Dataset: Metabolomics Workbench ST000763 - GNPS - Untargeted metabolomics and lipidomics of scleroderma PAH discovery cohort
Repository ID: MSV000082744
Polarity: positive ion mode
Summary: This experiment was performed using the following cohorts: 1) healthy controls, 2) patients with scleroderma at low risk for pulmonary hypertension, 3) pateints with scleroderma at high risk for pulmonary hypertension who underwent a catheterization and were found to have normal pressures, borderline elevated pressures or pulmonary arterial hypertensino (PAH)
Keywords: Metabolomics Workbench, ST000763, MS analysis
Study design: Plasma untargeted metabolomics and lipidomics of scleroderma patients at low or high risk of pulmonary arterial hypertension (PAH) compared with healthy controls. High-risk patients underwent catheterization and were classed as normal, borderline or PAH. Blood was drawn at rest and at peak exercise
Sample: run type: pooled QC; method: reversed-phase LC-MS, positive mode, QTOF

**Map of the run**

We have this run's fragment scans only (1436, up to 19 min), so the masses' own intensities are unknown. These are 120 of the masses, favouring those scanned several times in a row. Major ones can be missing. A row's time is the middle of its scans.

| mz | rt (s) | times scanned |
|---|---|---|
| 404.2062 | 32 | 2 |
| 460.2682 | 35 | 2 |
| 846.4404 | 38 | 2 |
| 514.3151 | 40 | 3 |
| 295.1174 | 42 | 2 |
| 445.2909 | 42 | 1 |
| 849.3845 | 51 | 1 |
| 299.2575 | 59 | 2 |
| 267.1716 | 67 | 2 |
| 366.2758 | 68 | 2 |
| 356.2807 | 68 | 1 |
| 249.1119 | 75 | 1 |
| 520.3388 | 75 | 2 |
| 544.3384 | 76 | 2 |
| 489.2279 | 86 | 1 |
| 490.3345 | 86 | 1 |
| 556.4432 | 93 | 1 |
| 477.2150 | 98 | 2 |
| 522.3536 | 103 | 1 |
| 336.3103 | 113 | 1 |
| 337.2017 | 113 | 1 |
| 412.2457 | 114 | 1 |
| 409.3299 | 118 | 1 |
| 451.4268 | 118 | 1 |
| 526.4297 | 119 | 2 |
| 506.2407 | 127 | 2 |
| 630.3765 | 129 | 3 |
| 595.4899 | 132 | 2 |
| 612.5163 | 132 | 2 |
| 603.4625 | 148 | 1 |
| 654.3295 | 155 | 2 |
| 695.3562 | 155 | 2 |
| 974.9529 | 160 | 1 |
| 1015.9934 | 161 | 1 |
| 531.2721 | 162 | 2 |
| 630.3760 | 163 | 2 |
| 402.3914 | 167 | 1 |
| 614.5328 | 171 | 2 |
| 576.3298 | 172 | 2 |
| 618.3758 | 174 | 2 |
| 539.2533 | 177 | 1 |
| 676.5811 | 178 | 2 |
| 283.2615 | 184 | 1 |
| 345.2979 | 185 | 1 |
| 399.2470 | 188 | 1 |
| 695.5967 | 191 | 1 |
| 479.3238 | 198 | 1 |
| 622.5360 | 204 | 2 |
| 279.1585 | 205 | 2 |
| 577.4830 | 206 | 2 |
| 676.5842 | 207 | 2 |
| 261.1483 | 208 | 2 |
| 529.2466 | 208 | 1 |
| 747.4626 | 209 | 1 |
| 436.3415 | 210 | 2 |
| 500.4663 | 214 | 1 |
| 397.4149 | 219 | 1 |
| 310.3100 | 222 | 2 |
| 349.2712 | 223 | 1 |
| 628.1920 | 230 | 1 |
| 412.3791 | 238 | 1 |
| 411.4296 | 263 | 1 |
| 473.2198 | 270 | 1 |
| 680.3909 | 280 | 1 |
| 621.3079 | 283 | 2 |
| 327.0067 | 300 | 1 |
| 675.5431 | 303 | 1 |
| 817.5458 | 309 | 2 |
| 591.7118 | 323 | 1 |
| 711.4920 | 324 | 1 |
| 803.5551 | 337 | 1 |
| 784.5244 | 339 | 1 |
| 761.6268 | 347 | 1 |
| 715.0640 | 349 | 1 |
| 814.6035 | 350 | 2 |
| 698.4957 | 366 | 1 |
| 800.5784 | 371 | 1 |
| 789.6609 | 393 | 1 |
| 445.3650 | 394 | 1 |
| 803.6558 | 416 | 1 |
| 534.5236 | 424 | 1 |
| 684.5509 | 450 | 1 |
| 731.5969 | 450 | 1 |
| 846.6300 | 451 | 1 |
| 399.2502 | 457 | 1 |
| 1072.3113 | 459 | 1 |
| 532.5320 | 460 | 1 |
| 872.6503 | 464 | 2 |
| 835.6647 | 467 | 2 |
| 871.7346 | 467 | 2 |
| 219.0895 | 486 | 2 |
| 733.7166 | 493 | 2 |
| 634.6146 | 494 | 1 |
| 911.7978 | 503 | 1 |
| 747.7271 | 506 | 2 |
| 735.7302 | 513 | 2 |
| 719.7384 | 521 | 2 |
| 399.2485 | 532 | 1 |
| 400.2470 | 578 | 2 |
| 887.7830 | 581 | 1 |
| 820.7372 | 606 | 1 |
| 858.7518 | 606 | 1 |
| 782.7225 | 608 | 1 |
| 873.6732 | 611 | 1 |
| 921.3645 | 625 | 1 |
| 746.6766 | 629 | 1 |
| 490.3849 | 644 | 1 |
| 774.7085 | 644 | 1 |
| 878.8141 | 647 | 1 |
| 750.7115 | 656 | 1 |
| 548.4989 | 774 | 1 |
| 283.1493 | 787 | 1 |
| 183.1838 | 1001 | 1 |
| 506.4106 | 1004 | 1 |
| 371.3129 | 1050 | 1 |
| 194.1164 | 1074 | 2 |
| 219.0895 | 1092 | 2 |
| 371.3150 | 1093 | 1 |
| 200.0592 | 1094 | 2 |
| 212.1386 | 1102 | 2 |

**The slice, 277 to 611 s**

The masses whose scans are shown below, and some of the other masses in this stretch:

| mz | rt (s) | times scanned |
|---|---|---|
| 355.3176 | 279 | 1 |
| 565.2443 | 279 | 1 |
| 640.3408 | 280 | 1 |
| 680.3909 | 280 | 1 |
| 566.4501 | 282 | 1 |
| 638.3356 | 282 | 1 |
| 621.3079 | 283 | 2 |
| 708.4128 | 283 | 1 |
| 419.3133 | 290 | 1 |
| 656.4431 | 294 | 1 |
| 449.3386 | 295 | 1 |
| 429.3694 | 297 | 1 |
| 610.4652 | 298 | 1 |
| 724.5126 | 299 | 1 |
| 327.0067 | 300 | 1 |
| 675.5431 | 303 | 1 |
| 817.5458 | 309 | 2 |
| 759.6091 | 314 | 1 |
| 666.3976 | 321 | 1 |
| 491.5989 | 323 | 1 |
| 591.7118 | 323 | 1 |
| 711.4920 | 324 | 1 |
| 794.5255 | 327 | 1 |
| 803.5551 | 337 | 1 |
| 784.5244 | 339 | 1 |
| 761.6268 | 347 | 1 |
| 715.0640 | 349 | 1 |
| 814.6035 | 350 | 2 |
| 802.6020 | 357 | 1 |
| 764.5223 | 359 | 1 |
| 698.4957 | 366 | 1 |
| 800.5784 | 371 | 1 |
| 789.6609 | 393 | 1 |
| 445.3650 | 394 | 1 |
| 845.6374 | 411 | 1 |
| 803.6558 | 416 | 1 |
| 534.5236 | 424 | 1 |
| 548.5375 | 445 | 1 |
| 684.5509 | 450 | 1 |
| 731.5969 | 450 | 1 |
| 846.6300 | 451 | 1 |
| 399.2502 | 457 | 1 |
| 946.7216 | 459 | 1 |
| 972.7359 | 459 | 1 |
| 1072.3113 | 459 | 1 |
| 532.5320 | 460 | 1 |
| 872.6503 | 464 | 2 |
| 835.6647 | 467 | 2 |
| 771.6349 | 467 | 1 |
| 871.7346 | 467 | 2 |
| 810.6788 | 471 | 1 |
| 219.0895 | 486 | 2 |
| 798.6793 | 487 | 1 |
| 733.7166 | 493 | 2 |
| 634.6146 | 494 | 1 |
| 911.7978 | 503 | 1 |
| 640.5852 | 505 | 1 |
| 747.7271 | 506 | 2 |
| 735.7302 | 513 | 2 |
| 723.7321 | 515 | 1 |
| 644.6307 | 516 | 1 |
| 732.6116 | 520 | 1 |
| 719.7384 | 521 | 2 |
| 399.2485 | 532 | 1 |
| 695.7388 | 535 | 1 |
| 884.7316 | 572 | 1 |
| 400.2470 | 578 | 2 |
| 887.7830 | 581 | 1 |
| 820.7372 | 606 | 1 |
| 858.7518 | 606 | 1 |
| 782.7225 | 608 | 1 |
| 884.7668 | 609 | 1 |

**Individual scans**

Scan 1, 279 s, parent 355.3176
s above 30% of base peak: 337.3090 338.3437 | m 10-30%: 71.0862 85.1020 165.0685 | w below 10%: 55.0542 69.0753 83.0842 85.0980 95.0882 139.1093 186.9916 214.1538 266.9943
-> Best ion formula, uncertain: C22H43O3+. A better scan would help confirm this.

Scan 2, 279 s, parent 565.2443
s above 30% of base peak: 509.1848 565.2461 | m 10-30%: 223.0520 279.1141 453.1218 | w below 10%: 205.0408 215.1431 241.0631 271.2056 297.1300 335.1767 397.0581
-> Best ion formula, uncertain: C29H43O7P2+. Estimated probability 0.58.
Annotated peaks:
m/z 565.2461 precursor
m/z 509.1848 C25H35O7P2+ (loss of C4H8)
m/z 453.1218 C21H27O7P2+
m/z 271.2056 C19H27O+
m/z 223.0520 C11H12O3P+
m/z 215.1431 C15H19O+

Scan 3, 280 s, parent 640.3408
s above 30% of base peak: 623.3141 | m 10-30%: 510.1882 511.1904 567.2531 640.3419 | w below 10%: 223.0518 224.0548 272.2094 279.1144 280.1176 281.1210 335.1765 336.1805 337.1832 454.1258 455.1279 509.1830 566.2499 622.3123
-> Mass differences fit NH3 to 623.3141.

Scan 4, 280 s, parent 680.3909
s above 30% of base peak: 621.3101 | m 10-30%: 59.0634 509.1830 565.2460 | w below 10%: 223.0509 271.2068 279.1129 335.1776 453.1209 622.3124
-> Ranked ion formulas (unconfirmed): C36H59NO9P+ 0.22.

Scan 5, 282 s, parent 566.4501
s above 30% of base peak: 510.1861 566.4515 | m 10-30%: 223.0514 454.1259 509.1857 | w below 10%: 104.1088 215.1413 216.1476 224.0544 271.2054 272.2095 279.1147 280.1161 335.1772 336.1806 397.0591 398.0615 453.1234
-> Best ion formula, uncertain: C30H65NO6P+.

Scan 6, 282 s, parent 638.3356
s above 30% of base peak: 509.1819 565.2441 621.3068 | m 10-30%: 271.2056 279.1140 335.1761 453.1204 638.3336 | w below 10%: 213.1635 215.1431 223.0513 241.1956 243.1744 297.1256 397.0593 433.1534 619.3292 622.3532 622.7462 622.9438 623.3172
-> Best ion formula, uncertain: C33H54NO7P2+. This ion alone may not settle the call.

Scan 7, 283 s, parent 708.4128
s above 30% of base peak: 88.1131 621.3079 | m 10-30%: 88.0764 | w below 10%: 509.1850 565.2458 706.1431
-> Low-mass fragments fit 88.1131 C5H14N+, 88.0764 C4H10NO+.

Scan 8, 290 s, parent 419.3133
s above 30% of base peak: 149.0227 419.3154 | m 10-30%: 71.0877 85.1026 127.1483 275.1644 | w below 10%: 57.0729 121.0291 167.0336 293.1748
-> Likely Diisononyl phthalate, CC(C)CCCCCCOC(=O)c1ccccc1C(=O)OCCCCCCC(C)C or a close isomer (C26H42O4, [M+H]+). Estimated probability 0.76. Likely class: Benzene and substituted derivatives.
Annotated peaks:
m/z 419.3154 precursor
m/z 293.1748 C17H25O4+
m/z 275.1644 C17H23O3+
m/z 149.0227 C8H5O3+
m/z 127.1483 C9H19+

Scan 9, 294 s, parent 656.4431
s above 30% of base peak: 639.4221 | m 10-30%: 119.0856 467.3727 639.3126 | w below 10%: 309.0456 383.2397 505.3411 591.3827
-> Mass differences fit NH3 to 639.4221. Low-mass fragments fit 119.0856 C9H11+.

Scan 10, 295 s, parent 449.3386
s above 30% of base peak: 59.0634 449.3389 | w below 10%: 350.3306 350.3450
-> Best ion formula, uncertain: C29H46NaO2+. This ion alone may not settle the call.

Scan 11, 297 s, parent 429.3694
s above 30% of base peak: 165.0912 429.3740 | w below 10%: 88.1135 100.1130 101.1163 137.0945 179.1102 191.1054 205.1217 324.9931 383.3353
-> Composition C29H49O2+; not identified further. A better scan would help confirm this. Estimated probability 0.94.
Annotated peaks:
m/z 429.3740 precursor
m/z 205.1217 C13H17O2+
m/z 165.0912 C10H13O2+

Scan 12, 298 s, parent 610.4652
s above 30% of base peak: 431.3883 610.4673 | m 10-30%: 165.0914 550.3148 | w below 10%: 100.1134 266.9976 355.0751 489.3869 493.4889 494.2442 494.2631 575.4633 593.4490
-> Likely formula C35H60O7 ([M+NH4]+, ion C35H64NO7+). A better scan would help confirm this. Estimated probability 0.71.
Chance of each structure for C35H60O7 [M+NH4]+:
Cc1c(C)c2c(c(C)c1OC1OC(CO)C(O)C(O)C1O)CCC(C)(CCCC(C)CCCC(C)CCCC(C)C)O2: 0.28
CCCCCCCCCCCCCCCCC1(C)CCc2c(C)c(OC3OC(CO)C(O)C(O)C3O)c(C)c(C)c2O1: 0.04
none of these: 0.68
Annotated peaks:
m/z 610.4673 precursor
m/z 431.3883 C29H51O2+
m/z 165.0914 C10H13O2+

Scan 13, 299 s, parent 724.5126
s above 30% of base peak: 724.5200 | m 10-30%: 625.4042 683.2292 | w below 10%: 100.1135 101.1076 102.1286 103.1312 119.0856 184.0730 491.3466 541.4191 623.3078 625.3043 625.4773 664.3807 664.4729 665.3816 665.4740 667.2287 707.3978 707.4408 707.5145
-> Low-mass fragments fit 119.0856 C9H11+, 102.1286 C6H16N+, 101.1076 C5H13N2+.

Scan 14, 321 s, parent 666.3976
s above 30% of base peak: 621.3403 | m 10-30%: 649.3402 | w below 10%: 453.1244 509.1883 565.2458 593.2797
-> Mass differences fit C2H7N to 621.3403. Ranked ion formulas (unconfirmed): C32H61NO11P+ 0.19; C39H56NO8+ 0.13.

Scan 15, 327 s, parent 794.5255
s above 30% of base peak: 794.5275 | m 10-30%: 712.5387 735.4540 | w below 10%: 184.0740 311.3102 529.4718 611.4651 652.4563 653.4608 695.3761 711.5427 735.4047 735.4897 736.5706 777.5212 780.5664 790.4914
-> Composition C42H78NNaO9P+; not identified further. Estimated probability 0.91.
Annotated peaks:
m/z 794.5275 precursor
m/z 735.4540 C39H69NaO9P+ (loss of C3H9N)

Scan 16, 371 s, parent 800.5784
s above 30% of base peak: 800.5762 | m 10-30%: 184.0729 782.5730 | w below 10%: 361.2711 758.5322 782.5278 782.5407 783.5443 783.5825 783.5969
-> Mass differences fit H2O to 782.5730, C3H6 to 758.5322.

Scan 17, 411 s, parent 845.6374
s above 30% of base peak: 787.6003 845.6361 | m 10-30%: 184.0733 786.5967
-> Best ion formula, uncertain: C46H90N2O9P+. This ion alone may not settle the call. Estimated probability 0.55.
Annotated peaks:
m/z 845.6361 precursor
m/z 787.6003 C43H84N2O8P+ (loss of C3H6O)
m/z 184.0733 C5H15NO4P+

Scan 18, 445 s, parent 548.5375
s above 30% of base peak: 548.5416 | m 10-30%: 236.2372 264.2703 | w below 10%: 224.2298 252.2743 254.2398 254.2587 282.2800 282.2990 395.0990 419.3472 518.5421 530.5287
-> Level 3: Cer 36:1;O2 | C36H71NO3 | [M+H-H2O]+.
Annotated peaks:
m/z 548.5416 precursor
m/z 530.5287 C36H68NO+ (loss of H2O)
m/z 264.2703 C18H34N+
m/z 236.2372 C16H30N+

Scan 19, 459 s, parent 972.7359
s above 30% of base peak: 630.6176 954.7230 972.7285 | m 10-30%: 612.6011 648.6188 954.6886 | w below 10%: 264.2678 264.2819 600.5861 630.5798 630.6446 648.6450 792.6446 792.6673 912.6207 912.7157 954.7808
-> Ion C54H102NO13+; neutral C54H101NO13, RDBE 5; structure open.
Annotated peaks:
m/z 972.7285 precursor
m/z 954.7230 C54H100NO12+ (loss of H2O)
m/z 912.7157 C52H98NO11+ (loss of C2H4O2)
m/z 630.6176 C42H80NO2+
m/z 264.2678 C18H34N+

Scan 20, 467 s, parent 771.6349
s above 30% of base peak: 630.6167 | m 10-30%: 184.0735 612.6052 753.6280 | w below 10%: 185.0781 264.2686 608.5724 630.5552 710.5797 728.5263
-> Composition C44H88N2O6P+; not identified further. Estimated probability 0.99. Likely class: Organic phosphoric acids and derivatives.
Annotated peaks:
m/z 753.6280 C44H86N2O5P+ (loss of H2O)
m/z 630.6167 C42H80NO2+
m/z 264.2686 C18H34N+
m/z 184.0735 C5H15NO4P+

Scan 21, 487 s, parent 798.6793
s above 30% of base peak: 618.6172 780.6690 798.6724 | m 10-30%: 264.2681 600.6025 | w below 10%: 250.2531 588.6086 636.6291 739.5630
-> [M+H]+ of C47H91NO8. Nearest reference: HexCer 41:1;O2; the fit is partial.
Annotated peaks:
m/z 780.6690 C47H90NO7+ (loss of H2O)
m/z 618.6172 C41H80NO2+
m/z 264.2681 C18H34N+
m/z 250.2531 C17H32N+

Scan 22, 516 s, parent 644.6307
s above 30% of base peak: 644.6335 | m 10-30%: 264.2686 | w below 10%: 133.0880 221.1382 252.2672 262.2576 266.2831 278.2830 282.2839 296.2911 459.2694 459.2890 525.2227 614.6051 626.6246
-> Composition C43H82NO2+; not identified further. Estimated probability 0.99.
Annotated peaks:
m/z 644.6335 precursor
m/z 626.6246 C43H80NO+ (loss of H2O)
m/z 278.2830 C19H36N+
m/z 266.2831 C18H36N+
m/z 264.2686 C18H34N+

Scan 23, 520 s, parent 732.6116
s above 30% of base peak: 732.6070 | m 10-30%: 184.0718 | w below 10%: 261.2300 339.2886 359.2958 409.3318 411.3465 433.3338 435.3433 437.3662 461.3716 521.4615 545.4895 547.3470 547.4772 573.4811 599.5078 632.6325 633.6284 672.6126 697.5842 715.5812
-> Level 4: C45H82NO6+.
Annotated peaks:
m/z 732.6070 precursor
m/z 632.6325 C42H82NO2+ (loss of C3O4)
m/z 433.3338 C27H45O4+
m/z 411.3465 C25H47O4+
m/z 409.3318 C25H45O4+
m/z 359.2958 C24H39O2+
m/z 339.2886 C21H39O3+

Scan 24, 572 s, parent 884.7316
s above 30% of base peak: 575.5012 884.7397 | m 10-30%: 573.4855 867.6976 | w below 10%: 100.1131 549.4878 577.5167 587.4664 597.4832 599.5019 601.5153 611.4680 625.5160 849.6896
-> Composition C55H98NO7+; not identified further. Estimated probability 0.99.
Annotated peaks:
m/z 884.7397 precursor
m/z 611.4680 C39H63O5+
m/z 575.5012 C37H67O4+
m/z 573.4855 C37H65O4+
m/z 549.4878 C35H65O4+

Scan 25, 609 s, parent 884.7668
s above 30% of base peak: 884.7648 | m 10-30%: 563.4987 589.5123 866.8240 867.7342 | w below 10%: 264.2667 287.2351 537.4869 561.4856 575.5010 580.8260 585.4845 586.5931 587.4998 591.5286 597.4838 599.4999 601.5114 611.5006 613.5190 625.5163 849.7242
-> The ion is best explained as C56H102NO6+.
Annotated peaks:
m/z 884.7648 precursor
m/z 625.5163 C41H69O4+
m/z 613.5190 C40H69O4+
m/z 611.5006 C40H67O4+
m/z 586.5931 C40H76NO+
m/z 575.5010 C37H67O4+
m/z 561.4856 C36H65O4+
m/z 537.4869 C34H65O4+

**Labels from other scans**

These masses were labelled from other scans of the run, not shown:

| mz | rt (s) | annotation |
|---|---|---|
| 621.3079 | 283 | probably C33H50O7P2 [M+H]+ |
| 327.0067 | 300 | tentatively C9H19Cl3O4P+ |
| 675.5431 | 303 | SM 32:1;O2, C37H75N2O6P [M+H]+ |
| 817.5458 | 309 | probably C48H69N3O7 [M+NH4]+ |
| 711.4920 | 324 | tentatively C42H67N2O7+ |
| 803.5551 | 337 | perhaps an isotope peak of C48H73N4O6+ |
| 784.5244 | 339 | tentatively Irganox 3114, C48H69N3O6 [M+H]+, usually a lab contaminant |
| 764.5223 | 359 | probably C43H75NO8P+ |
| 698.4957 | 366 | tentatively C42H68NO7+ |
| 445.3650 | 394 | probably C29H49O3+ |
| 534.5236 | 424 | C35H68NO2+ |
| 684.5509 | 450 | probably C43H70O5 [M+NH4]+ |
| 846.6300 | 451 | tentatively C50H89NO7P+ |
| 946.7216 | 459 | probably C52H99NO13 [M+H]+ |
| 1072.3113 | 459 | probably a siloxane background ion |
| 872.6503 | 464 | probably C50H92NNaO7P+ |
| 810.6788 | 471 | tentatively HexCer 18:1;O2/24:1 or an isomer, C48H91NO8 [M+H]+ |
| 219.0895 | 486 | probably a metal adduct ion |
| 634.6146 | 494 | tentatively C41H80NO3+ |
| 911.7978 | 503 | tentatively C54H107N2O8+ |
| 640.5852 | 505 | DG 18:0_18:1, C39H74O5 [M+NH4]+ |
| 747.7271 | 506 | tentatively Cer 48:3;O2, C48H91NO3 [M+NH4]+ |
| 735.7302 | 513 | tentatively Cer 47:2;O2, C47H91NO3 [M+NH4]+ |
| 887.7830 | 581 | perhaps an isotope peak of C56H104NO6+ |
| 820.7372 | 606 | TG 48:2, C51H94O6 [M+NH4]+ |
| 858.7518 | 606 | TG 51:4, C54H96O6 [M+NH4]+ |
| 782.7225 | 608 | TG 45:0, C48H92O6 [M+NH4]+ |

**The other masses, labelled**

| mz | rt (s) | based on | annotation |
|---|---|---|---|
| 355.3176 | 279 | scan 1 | tentatively C22H43O3+ |
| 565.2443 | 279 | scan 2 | tentatively C29H43O7P2+ |
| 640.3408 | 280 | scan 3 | no label |
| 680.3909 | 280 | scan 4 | no label |
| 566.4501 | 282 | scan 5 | tentatively C30H65NO6P+ |
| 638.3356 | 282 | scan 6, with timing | probably [M+NH4]+ of the molecule that gives 621.3079 (C33H50O7P2) |
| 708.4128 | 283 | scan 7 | no label |
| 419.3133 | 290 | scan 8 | likely Diisononyl phthalate or an isomer, C26H42O4 [M+H]+, usually a lab contaminant |
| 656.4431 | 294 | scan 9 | no label |
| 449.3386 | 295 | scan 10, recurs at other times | tentatively C29H46NaO2+ (perhaps background, or a peak's tail) |
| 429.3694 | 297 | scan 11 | probably C29H49O2+ |
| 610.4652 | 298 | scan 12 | probably C35H60O7 [M+NH4]+ |
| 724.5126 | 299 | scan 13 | no label |
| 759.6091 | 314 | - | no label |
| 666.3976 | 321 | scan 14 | no label |
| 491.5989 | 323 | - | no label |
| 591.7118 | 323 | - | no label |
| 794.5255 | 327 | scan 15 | C42H78NNaO9P+ |
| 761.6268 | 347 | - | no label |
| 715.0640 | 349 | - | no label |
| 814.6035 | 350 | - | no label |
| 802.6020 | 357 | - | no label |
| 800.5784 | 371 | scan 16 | no label |
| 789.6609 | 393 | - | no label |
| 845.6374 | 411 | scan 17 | tentatively C46H90N2O9P+ |
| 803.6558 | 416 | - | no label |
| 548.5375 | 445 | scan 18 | Cer 36:1;O2, C36H71NO3 [M+H-H2O]+ |
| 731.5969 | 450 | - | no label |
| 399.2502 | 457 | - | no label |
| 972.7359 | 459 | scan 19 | C54H102NO13+ |
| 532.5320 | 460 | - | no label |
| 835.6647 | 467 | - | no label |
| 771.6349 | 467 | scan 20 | C44H88N2O6P+ |
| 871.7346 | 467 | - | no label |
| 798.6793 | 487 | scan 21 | tentatively HexCer 41:1;O2 or an isomer, C47H91NO8 [M+H]+ |
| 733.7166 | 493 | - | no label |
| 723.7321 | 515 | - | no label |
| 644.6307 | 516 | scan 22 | C43H82NO2+ |
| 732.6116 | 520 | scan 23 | C45H82NO6+ |
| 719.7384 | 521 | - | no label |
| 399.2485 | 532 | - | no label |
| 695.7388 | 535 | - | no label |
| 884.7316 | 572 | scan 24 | C55H98NO7+ |
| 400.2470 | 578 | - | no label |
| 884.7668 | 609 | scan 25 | C56H102NO6+ |

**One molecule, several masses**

- At 283 s, 2 masses probably come from one molecule, C33H50O7P2: 621.3079 [M+H]+ and 638.3356 [M+NH4]+.